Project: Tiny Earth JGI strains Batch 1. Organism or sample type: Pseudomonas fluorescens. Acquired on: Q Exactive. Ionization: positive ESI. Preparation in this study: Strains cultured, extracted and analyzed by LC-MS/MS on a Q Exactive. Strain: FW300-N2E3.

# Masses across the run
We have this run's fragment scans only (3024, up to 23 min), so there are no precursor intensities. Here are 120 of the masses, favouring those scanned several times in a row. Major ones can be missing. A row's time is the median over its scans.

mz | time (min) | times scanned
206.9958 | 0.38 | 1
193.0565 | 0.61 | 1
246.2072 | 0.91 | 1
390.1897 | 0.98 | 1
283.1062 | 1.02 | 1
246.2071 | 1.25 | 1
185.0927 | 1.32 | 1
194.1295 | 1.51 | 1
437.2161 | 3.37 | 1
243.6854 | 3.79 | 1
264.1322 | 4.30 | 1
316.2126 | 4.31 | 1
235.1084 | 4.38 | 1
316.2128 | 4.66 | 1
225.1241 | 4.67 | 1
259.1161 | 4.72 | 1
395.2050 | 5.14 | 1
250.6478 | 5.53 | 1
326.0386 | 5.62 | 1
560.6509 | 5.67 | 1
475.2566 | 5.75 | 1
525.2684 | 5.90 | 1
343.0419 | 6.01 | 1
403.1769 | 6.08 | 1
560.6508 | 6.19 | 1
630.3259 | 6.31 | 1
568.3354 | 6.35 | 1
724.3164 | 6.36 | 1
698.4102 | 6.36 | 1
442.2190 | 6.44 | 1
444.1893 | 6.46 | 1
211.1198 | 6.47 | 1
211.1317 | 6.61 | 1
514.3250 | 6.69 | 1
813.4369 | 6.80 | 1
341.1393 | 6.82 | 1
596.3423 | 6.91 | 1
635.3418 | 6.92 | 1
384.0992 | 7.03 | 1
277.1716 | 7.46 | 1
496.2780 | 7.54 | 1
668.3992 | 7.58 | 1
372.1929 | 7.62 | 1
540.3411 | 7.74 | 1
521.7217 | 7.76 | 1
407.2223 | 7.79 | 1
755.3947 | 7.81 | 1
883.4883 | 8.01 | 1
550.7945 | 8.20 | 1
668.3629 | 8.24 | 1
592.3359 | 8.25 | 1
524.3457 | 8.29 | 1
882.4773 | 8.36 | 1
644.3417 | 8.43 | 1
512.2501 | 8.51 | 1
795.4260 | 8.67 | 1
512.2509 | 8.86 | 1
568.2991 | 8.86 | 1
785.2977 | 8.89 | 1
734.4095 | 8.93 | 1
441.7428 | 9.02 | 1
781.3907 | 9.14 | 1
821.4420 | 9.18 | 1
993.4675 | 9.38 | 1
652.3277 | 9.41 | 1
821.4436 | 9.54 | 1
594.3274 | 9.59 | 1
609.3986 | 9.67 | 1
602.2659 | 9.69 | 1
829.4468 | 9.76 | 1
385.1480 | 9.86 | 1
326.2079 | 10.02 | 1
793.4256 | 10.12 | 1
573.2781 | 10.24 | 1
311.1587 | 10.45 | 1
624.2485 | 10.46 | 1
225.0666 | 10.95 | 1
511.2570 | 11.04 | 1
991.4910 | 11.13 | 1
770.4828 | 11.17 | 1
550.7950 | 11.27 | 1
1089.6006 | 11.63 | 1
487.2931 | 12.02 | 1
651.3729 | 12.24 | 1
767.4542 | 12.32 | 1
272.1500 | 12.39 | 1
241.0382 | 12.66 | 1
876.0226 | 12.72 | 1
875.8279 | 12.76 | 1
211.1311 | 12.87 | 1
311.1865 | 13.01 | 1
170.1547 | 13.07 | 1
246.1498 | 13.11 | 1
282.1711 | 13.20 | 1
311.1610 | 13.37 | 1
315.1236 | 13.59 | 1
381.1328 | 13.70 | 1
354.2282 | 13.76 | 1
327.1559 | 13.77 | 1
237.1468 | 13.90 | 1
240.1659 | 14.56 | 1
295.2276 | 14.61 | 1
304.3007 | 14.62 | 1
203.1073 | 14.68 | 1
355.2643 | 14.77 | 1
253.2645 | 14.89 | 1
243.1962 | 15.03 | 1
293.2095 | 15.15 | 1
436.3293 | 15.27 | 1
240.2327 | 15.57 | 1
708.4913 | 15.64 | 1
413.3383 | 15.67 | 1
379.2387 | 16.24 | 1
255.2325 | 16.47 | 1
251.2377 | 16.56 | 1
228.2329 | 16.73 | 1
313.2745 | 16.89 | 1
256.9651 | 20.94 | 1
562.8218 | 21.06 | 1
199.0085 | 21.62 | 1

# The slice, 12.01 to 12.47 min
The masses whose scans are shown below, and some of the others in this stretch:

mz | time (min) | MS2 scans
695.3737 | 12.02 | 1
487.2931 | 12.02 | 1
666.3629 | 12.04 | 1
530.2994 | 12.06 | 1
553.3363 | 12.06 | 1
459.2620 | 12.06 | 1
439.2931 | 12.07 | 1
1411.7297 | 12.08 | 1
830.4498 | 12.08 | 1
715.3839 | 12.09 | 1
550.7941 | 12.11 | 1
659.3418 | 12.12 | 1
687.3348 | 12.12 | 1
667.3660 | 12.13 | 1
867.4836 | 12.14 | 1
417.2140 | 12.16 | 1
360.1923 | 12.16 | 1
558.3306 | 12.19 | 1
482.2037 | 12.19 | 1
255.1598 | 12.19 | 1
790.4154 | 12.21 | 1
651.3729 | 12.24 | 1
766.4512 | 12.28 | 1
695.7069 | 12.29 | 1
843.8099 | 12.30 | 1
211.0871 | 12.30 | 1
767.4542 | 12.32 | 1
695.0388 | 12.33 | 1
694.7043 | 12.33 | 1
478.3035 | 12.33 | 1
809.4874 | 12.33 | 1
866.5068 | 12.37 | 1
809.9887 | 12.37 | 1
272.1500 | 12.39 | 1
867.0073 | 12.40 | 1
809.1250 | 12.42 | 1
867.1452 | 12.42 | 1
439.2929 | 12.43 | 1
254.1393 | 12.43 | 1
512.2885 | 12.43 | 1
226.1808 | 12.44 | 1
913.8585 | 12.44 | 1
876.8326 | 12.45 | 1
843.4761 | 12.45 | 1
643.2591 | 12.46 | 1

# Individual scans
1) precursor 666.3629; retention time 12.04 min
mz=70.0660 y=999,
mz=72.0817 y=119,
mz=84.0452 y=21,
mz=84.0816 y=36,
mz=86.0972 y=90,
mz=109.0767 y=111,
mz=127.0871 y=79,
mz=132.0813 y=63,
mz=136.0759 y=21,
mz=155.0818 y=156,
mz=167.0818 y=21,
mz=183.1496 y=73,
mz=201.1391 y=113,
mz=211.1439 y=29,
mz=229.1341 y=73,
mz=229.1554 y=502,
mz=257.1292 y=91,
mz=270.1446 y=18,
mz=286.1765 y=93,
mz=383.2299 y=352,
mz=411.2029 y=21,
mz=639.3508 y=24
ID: Likely formula C34H47N7O7 ([M+H]+, ion C34H48N7O7+).
Peak assignments: m/z 383.2299 C18H31N4O5+; m/z 286.1765 C13H24N3O4+; m/z 257.1292 C15H17N2O2+; m/z 229.1554 C11H21N2O3+; m/z 229.1341 C14H17N2O+; m/z 201.1391 C13H17N2+; m/z 183.1496 C10H19N2O+; m/z 155.0818 C7H11N2O2+; m/z 132.0813 C9H10N+; m/z 127.0871 C6H11N2O+; m/z 109.0767 C6H9N2+; m/z 86.0972 C5H12N+; m/z 72.0817 C4H10N+; m/z 70.0660 C4H8N+

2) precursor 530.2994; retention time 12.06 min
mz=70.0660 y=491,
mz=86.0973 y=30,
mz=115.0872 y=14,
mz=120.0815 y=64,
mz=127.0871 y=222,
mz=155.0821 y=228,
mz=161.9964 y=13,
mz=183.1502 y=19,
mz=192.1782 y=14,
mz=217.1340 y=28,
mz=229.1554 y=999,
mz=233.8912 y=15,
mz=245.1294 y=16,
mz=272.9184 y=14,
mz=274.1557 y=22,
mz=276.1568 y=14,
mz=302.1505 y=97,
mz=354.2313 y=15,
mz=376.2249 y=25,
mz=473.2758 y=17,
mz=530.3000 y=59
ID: Likely formula C27H39N5O6 ([M+H]+, ion C27H40N5O6+). Likely class: Polypeptides.
Candidates for C27H39N5O6 [M+H]+, with the chance of each: CCC(C)C(NC(=O)C1CCCN1C(=O)C(Cc1ccccc1)NC(=O)C1CCCN1C(=O)CN)C(=O)O: 0.49; CC(C)CC(NC(=O)C1CCCN1C(=O)C(Cc1ccccc1)NC(=O)C1CCCN1C(=O)CN)C(=O)O: 0.21; other: 0.30
Peak assignments: m/z 530.3000 precursor; m/z 302.1505 C16H20N3O3+; m/z 229.1554 C11H21N2O3+; m/z 155.0821 C7H11N2O2+; m/z 127.0871 C6H11N2O+; m/z 120.0815 C8H10N+; m/z 70.0660 C4H8N+

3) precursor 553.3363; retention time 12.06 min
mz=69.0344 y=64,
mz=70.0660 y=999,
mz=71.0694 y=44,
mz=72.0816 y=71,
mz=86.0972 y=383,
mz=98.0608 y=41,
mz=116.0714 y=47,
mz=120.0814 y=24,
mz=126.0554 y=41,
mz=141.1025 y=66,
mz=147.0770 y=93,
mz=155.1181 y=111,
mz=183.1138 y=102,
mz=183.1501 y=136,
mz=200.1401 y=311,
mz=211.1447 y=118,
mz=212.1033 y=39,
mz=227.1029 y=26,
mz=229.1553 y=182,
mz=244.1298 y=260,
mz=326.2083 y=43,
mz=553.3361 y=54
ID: Likely formula C26H44N6O7 ([M+H]+, ion C26H45N6O7+). Likely class: Polypeptides.
Peak assignments: m/z 553.3361 precursor; m/z 326.2083 C16H28N3O4+; m/z 244.1298 C10H18N3O4+; m/z 229.1553 C11H21N2O3+; m/z 211.1447 C11H19N2O2+; m/z 200.1401 C9H18N3O2+; m/z 183.1501 C10H19N2O+; m/z 183.1138 C9H15N2O2+; m/z 155.1181 C8H15N2O+; m/z 147.0770 C5H11N2O3+; m/z 141.1025 C7H13N2O+; m/z 126.0554 C6H8NO2+; m/z 116.0714 C5H10NO2+; m/z 98.0608 C5H8NO+; m/z 86.0972 C5H12N+; m/z 72.0816 C4H10N+; m/z 70.0660 C4H8N+; m/z 69.0344 C4H5O+

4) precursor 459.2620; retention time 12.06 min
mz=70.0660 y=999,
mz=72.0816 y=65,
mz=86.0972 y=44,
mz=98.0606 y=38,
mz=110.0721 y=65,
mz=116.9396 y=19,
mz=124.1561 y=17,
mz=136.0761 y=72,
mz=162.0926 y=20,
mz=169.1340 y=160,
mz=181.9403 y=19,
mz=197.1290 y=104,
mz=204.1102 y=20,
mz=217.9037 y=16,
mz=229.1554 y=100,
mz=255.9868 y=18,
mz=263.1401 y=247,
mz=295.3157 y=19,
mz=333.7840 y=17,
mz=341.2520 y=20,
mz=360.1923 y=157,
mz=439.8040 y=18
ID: Likely formula C24H34N4O5 ([M+H]+, ion C24H35N4O5+). Likely class: Polypeptides.
Candidates for C24H34N4O5 [M+H]+, with the chance of each: CC(C)C(N)C(=O)N1CCCC1C(=O)N1CCCC1C(=O)NC(Cc1ccccc1)C(=O)O (in silico): 0.21; other: 0.79
Peak assignments: m/z 360.1923 C19H26N3O4+ loss of C5H9NO; m/z 263.1401 C14H19N2O3+; m/z 229.1554 C11H21N2O3+; m/z 197.1290 C10H17N2O2+; m/z 169.1340 C9H17N2O+; m/z 136.0761 C8H10NO+; m/z 110.0721 C5H8N3+; m/z 86.0972 C5H12N+; m/z 72.0816 C4H10N+; m/z 70.0660 C4H8N+

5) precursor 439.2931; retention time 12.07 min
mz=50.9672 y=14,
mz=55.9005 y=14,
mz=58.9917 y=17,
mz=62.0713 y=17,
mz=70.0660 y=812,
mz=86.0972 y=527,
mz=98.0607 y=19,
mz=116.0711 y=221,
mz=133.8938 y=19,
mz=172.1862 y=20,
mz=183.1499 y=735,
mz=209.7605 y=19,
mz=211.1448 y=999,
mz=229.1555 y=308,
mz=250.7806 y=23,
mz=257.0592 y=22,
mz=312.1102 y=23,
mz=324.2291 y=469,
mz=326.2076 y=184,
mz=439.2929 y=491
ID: Likely formula C22H38N4O5 ([M+H]+, ion C22H39N4O5+). Likely class: Polypeptides.
Candidates for C22H38N4O5 [M+H]+, with the chance of each: CC(C)CC(N)C(=O)N1CCCC1C(=O)NC(CC(C)C)C(=O)N1CCCC1C(=O)O (in silico): 0.07; CCC(C)C(N)C(=O)N1CCCC1C(=O)NC(CC(C)C)C(=O)N1CCCC1C(=O)O (in silico): 0.04; CCC(C)C(NC(=O)C1CCCN1C(=O)C(N)CC(C)C)C(=O)N1CCCC1C(=O)O (in silico): 0.03; other: 0.86
Peak assignments: m/z 439.2929 precursor; m/z 324.2291 C17H30N3O3+; m/z 229.1555 C11H21N2O3+; m/z 211.1448 C11H19N2O2+; m/z 183.1499 C10H19N2O+; m/z 116.0711 C5H10NO2+; m/z 86.0972 C5H12N+; m/z 70.0660 C4H8N+

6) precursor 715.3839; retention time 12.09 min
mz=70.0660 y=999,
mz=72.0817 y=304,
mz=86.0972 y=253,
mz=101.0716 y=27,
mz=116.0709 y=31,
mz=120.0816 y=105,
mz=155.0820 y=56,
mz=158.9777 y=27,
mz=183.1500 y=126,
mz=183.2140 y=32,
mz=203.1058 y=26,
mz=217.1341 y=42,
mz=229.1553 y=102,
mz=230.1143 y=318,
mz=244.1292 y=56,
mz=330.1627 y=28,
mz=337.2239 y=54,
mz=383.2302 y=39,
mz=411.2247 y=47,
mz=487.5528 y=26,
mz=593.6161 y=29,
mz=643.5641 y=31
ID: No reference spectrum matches. No confident formula. Small ions: 155.0820 C7H11N2O2+, 120.0816 C8H10N+, 86.0972 C5H12N+.

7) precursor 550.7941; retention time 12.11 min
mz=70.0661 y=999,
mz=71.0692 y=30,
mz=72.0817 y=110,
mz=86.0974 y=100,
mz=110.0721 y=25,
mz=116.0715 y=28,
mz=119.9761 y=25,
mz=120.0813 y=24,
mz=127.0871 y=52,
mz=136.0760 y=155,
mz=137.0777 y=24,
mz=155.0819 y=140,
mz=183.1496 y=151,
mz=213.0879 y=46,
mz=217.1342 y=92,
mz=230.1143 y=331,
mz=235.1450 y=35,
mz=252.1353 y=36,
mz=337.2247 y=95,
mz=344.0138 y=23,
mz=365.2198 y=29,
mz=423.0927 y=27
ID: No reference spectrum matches. No confident formula. Small ions: 155.0819 C7H11N2O2+, 136.0760 C8H10NO+, 127.0871 C6H11N2O+.

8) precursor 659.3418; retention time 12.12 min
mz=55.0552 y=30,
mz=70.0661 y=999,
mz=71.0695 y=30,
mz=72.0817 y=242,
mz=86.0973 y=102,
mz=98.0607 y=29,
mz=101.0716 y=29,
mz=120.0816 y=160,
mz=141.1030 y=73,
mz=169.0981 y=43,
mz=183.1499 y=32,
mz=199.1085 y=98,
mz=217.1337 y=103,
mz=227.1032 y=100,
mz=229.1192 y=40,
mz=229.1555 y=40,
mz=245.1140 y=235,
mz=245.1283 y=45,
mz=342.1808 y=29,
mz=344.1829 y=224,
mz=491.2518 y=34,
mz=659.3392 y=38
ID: Likely formula C32H46N6O9 ([M+H]+, ion C32H47N6O9+). Likely class: Carboxylic acids and derivatives.
Candidates for C32H46N6O9 [M+H]+, with the chance of each: CC(N)C(=O)N1CCCC1C(=O)NC(Cc1ccccc1)C(=O)N1CCCC1C(=O)NC(CCC(=O)O)C(=O)NC(C(=O)O)C(C)C (in silico): 0.24; other: 0.76
Peak assignments: m/z 659.3392 precursor; m/z 344.1829 C15H26N3O6+; m/z 245.1140 C10H17N2O5+; m/z 229.1555 C11H21N2O3+; m/z 229.1192 C10H17N2O4+; m/z 227.1032 C10H15N2O4+; m/z 217.1337 C13H17N2O+; m/z 199.1085 C9H15N2O3+; m/z 169.0981 C8H13N2O2+; m/z 141.1030 C7H13N2O+; m/z 120.0816 C8H10N+; m/z 86.0973 C5H12N+; m/z 72.0817 C4H10N+; m/z 70.0661 C4H8N+

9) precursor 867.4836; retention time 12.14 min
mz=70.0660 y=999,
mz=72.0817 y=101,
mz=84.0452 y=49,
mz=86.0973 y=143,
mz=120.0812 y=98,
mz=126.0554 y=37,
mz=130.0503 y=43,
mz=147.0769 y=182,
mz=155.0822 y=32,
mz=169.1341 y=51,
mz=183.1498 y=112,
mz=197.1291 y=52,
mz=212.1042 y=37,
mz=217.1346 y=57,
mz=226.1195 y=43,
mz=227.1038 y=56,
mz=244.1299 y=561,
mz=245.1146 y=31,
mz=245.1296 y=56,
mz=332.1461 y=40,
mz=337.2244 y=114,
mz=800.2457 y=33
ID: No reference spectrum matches. No confident formula. Small ions: 169.1341 C9H17N2O+, 147.0769 C5H11N2O3+, 120.0812 C8H10N+, 86.0973 C5H12N+.

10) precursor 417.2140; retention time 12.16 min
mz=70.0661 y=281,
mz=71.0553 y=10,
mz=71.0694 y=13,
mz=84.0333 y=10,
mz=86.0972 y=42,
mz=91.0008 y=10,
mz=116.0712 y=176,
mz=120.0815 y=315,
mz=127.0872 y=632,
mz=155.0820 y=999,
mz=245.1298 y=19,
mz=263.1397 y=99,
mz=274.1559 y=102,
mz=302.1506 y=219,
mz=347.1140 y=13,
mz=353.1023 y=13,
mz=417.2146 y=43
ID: Likely formula C21H28N4O5 ([M+H]+, ion C21H29N4O5+). Likely class: Polypeptides.
Candidates for C21H28N4O5 [M+H]+, with the chance of each: NCC(=O)N1CCCC1C(=O)NC(Cc1ccccc1)C(=O)N1CCCC1C(=O)O (in silico): 0.21; other: 0.79
Peak assignments: m/z 417.2146 precursor; m/z 302.1506 C16H20N3O3+; m/z 274.1559 C15H20N3O2+; m/z 263.1397 C14H19N2O3+; m/z 155.0820 C7H11N2O2+; m/z 127.0872 C6H11N2O+; m/z 120.0815 C8H10N+; m/z 116.0712 C5H10NO2+; m/z 86.0972 C5H12N+; m/z 70.0661 C4H8N+

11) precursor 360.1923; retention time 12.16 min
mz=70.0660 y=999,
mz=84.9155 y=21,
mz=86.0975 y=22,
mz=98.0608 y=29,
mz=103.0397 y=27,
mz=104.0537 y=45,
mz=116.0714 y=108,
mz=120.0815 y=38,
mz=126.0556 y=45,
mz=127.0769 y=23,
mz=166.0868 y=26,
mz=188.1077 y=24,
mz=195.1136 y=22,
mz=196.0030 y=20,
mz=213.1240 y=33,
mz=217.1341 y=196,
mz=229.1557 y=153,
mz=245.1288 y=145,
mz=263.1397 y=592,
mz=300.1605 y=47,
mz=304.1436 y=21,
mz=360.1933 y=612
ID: Composition C19H26N3O4+; not identified further. Likely class: Polypeptides. May be an in-source fragment.
Peak assignments: m/z 360.1933 precursor; m/z 300.1605 C18H22NO3+ loss of CH4N2O; m/z 263.1397 C14H19N2O3+ loss of C5H7NO; m/z 245.1288 C14H17N2O2+; m/z 229.1557 C11H21N2O3+; m/z 217.1341 C13H17N2O+; m/z 126.0556 C6H8NO2+; m/z 116.0714 C5H10NO2+; m/z 70.0660 C4H8N+

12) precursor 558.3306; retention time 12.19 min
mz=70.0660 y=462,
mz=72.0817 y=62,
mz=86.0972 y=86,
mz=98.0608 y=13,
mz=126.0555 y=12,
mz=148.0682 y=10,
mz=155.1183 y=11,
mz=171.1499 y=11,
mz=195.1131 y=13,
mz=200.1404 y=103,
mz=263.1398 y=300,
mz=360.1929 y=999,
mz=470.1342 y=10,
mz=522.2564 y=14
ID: Tentatively CC(C)C(N)C(=O)NC(C(=O)N1CCCC1C(=O)N1CCCC1C(=O)NC(Cc1ccccc1)C(=O)O)C(C)C or a related isomer (C29H43N5O6, [M+H]+). Likely class: Polypeptides.
Candidates for C29H43N5O6 [M+H]+, with the chance of each: CC(C)C(N)C(=O)NC(C(=O)N1CCCC1C(=O)N1CCCC1C(=O)NC(Cc1ccccc1)C(=O)O)C(C)C: 0.45; other: 0.55
Peak assignments: m/z 360.1929 C19H26N3O4+; m/z 263.1398 C14H19N2O3+; m/z 200.1404 C9H18N3O2+; m/z 86.0972 C5H12N+; m/z 72.0817 C4H10N+; m/z 70.0660 C4H8N+

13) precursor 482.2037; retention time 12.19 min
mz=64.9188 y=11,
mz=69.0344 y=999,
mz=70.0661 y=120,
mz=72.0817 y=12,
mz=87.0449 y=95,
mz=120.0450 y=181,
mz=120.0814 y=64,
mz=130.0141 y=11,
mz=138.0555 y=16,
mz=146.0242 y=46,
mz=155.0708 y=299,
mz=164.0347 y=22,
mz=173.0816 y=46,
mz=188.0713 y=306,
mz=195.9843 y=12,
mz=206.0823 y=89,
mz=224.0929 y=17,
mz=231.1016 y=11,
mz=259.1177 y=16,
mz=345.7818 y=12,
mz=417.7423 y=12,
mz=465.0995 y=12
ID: Composition C23H32NO10+; not identified further.
Peak assignments: m/z 206.0823 C11H12NO3+; m/z 188.0713 C11H10NO2+; m/z 173.0816 C8H13O4+; m/z 155.0708 C8H11O3+; m/z 120.0814 C8H10N+; m/z 120.0450 C7H6NO+; m/z 87.0449 C4H7O2+; m/z 70.0661 C4H8N+; m/z 69.0344 C4H5O+

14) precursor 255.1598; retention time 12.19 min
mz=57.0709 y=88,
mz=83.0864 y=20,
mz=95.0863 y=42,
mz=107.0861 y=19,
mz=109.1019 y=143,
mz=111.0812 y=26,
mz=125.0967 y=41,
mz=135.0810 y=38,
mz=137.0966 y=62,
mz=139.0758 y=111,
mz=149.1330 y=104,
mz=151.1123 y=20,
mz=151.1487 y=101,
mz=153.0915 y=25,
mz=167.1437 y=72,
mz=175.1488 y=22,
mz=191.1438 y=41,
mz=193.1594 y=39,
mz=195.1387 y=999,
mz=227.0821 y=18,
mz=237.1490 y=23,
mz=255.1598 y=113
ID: Composition C14H23O4+; not identified further.
Peak assignments: m/z 255.1598 precursor; m/z 195.1387 C12H19O2+ loss of C2H4O2; m/z 191.1438 C13H19O+ loss of CH2O2 + H2O; m/z 167.1437 C11H19O+ loss of C3H4O3; m/z 151.1487 C11H19+; m/z 149.1330 C11H17+; m/z 139.0758 C8H11O2+; m/z 137.0966 C9H13O+; m/z 125.0967 C8H13O+; m/z 109.1019 C8H13+; m/z 95.0863 C7H11+; m/z 57.0709 C4H9+

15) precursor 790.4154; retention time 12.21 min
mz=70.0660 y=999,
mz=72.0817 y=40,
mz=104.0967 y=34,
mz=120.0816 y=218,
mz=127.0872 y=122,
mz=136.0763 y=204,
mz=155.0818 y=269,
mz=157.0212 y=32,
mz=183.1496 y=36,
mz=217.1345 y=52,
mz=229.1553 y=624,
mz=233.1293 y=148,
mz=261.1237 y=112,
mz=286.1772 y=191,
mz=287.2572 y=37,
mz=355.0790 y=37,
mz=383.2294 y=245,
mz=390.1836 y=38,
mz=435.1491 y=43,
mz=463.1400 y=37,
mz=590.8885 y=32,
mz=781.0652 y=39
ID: Tentatively CCC(C)C(NC(=O)C1CCCN1C(=O)CNC(=O)C1CCCN1C(=O)C(Cc1ccccc1)NC(=O)C1CCCN1C(=O)C(N)Cc1ccc(O)cc1)C(=O)O or a related isomer (C41H55N7O9, [M+H]+).
Peak assignments: m/z 286.1772 C13H24N3O4+; m/z 261.1237 C14H17N2O3+; m/z 233.1293 C13H17N2O2+; m/z 229.1553 C11H21N2O3+; m/z 217.1345 C13H17N2O+; m/z 155.0818 C7H11N2O2+; m/z 136.0763 C8H10NO+; m/z 127.0872 C6H11N2O+; m/z 120.0816 C8H10N+; m/z 72.0817 C4H10N+; m/z 70.0660 C4H8N+

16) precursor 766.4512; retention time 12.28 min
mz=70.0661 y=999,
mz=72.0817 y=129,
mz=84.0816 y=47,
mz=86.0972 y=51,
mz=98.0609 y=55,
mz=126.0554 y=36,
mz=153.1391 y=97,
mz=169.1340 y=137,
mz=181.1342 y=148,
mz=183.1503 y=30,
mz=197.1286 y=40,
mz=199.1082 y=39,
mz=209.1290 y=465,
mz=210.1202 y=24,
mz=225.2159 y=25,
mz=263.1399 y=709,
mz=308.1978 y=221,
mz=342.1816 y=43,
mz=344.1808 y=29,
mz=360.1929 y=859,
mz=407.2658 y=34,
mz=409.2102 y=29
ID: Likely formula C40H59N7O8 ([M+H]+, ion C40H60N7O8+).
Peak assignments: m/z 360.1929 C19H26N3O4+; m/z 308.1978 C16H26N3O3+; m/z 263.1399 C14H19N2O3+; m/z 209.1290 C11H17N2O2+; m/z 197.1286 C10H17N2O2+; m/z 181.1342 C10H17N2O+; m/z 169.1340 C9H17N2O+; m/z 153.1391 C9H17N2+; m/z 98.0609 C5H8NO+; m/z 86.0972 C5H12N+; m/z 84.0816 C5H10N+; m/z 72.0817 C4H10N+; m/z 70.0661 C4H8N+

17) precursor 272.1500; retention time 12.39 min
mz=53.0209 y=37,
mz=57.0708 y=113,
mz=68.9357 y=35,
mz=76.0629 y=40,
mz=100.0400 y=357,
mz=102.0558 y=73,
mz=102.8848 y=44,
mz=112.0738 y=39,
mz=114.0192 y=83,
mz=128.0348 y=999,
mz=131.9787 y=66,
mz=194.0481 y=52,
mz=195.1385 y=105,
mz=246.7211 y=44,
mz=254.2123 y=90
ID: Tentative composition C13H22NO5+.
Candidates for C13H21NO5 [M+H]+, with the chance of each: heptyl 3-(2,5-dioxo-1,3-oxazolidin-4-yl)propanoate, CCCCCCCOC(=O)CCC1NC(=O)OC1=O: 0.21; other: 0.79
Peak assignments: m/z 195.1385 C12H19O2+ loss of CH3NO3; m/z 128.0348 C5H6NO3+; m/z 114.0192 C4H4NO3+; m/z 102.0558 C4H8NO2+; m/z 100.0400 C4H6NO2+; m/z 57.0708 C4H9+

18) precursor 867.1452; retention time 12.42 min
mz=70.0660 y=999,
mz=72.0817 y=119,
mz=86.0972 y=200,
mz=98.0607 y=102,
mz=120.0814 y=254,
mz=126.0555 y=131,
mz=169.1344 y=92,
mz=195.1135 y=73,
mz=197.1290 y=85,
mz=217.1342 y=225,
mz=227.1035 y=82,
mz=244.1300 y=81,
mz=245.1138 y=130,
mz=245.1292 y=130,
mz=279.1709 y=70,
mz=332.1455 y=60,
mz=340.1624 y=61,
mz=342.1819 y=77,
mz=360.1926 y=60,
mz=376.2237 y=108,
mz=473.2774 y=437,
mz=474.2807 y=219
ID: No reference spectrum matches. No confident formula. Small ions: 169.1344 C9H17N2O+, 126.0555 C6H8NO2+, 120.0814 C8H10N+, 98.0607 C5H8NO+, 86.0972 C5H12N+.

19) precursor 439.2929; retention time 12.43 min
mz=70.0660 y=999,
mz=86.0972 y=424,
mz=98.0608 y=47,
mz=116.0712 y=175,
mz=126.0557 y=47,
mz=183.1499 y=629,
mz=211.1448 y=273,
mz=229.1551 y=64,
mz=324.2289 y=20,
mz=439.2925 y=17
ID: Likely formula C22H38N4O5 ([M+H]+, ion C22H39N4O5+). Likely class: Polypeptides.
Candidates for C22H38N4O5 [M+H]+, with the chance of each: CC(C)CC(N)C(=O)N1CCCC1C(=O)N1CCCC1C(=O)NC(CC(C)C)C(=O)O: 0.04; CCC(C)C(NC(=O)C1CCCN1C(=O)C1CCCN1C(=O)C(N)CC(C)C)C(=O)O (in silico): 0.04; CCC(C)C(N)C(=O)N1CCCC1C(=O)N1CCCC1C(=O)NC(C(=O)O)C(C)CC (in silico): 0.03; CCC(C)C(N)C(=O)N1CCCC1C(=O)N1CCCC1C(=O)NC(CC(C)C)C(=O)O (in silico): 0.03; other: 0.86
Peak assignments: m/z 439.2925 precursor; m/z 229.1551 C11H21N2O3+; m/z 211.1448 C11H19N2O2+; m/z 183.1499 C10H19N2O+; m/z 126.0557 C6H8NO2+; m/z 116.0712 C5H10NO2+; m/z 98.0608 C5H8NO+; m/z 86.0972 C5H12N+; m/z 70.0660 C4H8N+

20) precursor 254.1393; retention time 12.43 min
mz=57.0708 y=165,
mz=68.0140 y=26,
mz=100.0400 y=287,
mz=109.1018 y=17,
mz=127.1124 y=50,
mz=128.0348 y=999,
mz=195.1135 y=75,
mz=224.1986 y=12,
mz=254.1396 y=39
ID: Tentative composition C13H20NO4+.
Peak assignments: m/z 254.1396 precursor; m/z 128.0348 C5H6NO3+; m/z 127.1124 C8H15O+; m/z 100.0400 C4H6NO2+; m/z 57.0708 C4H9+

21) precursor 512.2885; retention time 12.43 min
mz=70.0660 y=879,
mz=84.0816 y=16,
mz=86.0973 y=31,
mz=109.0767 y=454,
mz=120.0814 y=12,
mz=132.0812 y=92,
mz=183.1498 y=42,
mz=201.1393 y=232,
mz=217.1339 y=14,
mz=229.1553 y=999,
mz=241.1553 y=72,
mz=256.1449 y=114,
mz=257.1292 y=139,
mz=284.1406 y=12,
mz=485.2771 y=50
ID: Likely formula C27H37N5O5 ([M+H]+, ion C27H38N5O5+).
Peak assignments: m/z 485.2771 C26H37N4O5+ loss of HCN; m/z 257.1292 C15H17N2O2+; m/z 256.1449 C15H18N3O+; m/z 241.1553 C12H21N2O3+; m/z 229.1553 C11H21N2O3+; m/z 201.1393 C13H17N2+; m/z 183.1498 C10H19N2O+; m/z 132.0812 C9H10N+; m/z 109.0767 C6H9N2+; m/z 70.0660 C4H8N+

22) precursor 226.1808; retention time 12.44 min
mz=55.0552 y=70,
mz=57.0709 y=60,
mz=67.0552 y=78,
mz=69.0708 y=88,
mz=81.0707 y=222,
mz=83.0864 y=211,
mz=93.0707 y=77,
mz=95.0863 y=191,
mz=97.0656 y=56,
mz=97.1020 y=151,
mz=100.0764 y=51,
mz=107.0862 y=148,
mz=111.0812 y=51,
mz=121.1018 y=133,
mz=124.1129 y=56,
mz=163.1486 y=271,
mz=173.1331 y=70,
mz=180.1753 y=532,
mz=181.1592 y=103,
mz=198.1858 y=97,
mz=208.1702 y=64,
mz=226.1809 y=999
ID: Composition C13H24NO2+; not identified further.
Candidates, with the chance of each: 13-amino-13-oxotridecanoic acid, NC(=O)CCCCCCCCCCCC(=O)O as [M+H-H2O]+ (in silico): 0.09; azacyclotetradecane-2,14-dione, O=C1CCCCCCCCCCCC(=O)N1 as [M+H]+: 0.03; 12-(methylamino)-12-oxododecanoic acid, CNC(=O)CCCCCCCCCCC(=O)O as [M+H-H2O]+: 0.03; other: 0.85
Peak assignments: m/z 226.1809 precursor; m/z 208.1702 C13H22NO+ loss of H2O; m/z 198.1858 C12H24NO+ loss of CO; m/z 181.1592 C12H21O+ loss of CH3NO; m/z 180.1753 C12H22N+ loss of CH2O2; m/z 173.1331 C13H17+ loss of 2 H2O + NH3; m/z 163.1486 C12H19+ loss of CH5NO2; m/z 124.1129 C8H14N+; m/z 121.1018 C9H13+; m/z 111.0812 C7H11O+; m/z 107.0862 C8H11+; m/z 100.0764 C5H10NO+; m/z 97.1020 C7H13+; m/z 97.0656 C6H9O+; m/z 95.0863 C7H11+; m/z 93.0707 C7H9+; m/z 83.0864 C6H11+; m/z 81.0707 C6H9+; m/z 69.0708 C5H9+; m/z 67.0552 C5H7+; m/z 57.0709 C4H9+; m/z 55.0552 C4H7+

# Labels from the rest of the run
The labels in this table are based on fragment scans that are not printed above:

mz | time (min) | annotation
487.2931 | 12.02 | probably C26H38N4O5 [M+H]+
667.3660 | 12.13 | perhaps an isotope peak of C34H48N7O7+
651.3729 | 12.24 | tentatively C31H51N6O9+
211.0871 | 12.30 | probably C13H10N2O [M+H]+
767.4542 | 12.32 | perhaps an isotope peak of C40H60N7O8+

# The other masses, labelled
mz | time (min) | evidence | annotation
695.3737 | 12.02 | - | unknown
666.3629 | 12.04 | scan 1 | probably C34H47N7O7 [M+H]+
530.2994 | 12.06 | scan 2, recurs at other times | probably C27H39N5O6 [M+H]+ (perhaps background, or a peak's tail)
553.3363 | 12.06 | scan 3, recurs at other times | probably C26H44N6O7 [M+H]+ (perhaps background, or a peak's tail)
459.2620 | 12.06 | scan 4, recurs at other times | probably C24H34N4O5 [M+H]+ (perhaps background, or a peak's tail)
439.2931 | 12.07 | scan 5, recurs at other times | probably C22H38N4O5 [M+H]+ (perhaps background, or a peak's tail)
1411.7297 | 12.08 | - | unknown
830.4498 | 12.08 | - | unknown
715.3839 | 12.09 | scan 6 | unknown
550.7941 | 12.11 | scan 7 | unknown
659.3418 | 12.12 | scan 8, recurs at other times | probably C32H46N6O9 [M+H]+ (perhaps background, or a peak's tail)
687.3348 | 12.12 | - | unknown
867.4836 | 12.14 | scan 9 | unknown
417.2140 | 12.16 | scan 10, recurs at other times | probably C21H28N4O5 [M+H]+ (perhaps background, or a peak's tail)
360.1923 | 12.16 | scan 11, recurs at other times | C19H26N3O4+ (perhaps background, or a peak's tail)
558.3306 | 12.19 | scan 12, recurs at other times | tentatively CC(C)C(N)C(=O)NC(C(=O)N1CCCC1C(=O)N1CCCC1C(=O)NC(Cc1ccccc1)C(=O)O)C(C)C or an isomer, C29H43N5O6 [M+H]+ (perhaps background, or a peak's tail)
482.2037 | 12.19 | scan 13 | C23H32NO10+
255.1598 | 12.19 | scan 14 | C14H23O4+
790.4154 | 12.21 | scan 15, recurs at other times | tentatively CCC(C)C(NC(=O)C1CCCN1C(=O)CNC(=O)C1CCCN1C(=O)C(Cc1ccccc1)NC(=O)C1CCCN1C(=O)C(N)Cc1ccc(O)cc1)C(=O)O or an isomer, C41H55N7O9 [M+H]+ (perhaps background, or a peak's tail)
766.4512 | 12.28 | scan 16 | probably C40H59N7O8 [M+H]+
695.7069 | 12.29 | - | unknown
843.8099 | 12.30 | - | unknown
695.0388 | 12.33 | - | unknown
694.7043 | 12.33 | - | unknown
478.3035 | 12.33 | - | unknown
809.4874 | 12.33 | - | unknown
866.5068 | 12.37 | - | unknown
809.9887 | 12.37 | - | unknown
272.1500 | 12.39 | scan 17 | tentatively C13H22NO5+
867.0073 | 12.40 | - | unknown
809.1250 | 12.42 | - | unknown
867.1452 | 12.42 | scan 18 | unknown
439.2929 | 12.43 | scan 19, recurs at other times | probably C22H38N4O5 [M+H]+ (perhaps background, or a peak's tail)
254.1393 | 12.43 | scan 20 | tentatively C13H20NO4+
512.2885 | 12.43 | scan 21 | probably C27H37N5O5 [M+H]+
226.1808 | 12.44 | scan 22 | C13H24NO2+
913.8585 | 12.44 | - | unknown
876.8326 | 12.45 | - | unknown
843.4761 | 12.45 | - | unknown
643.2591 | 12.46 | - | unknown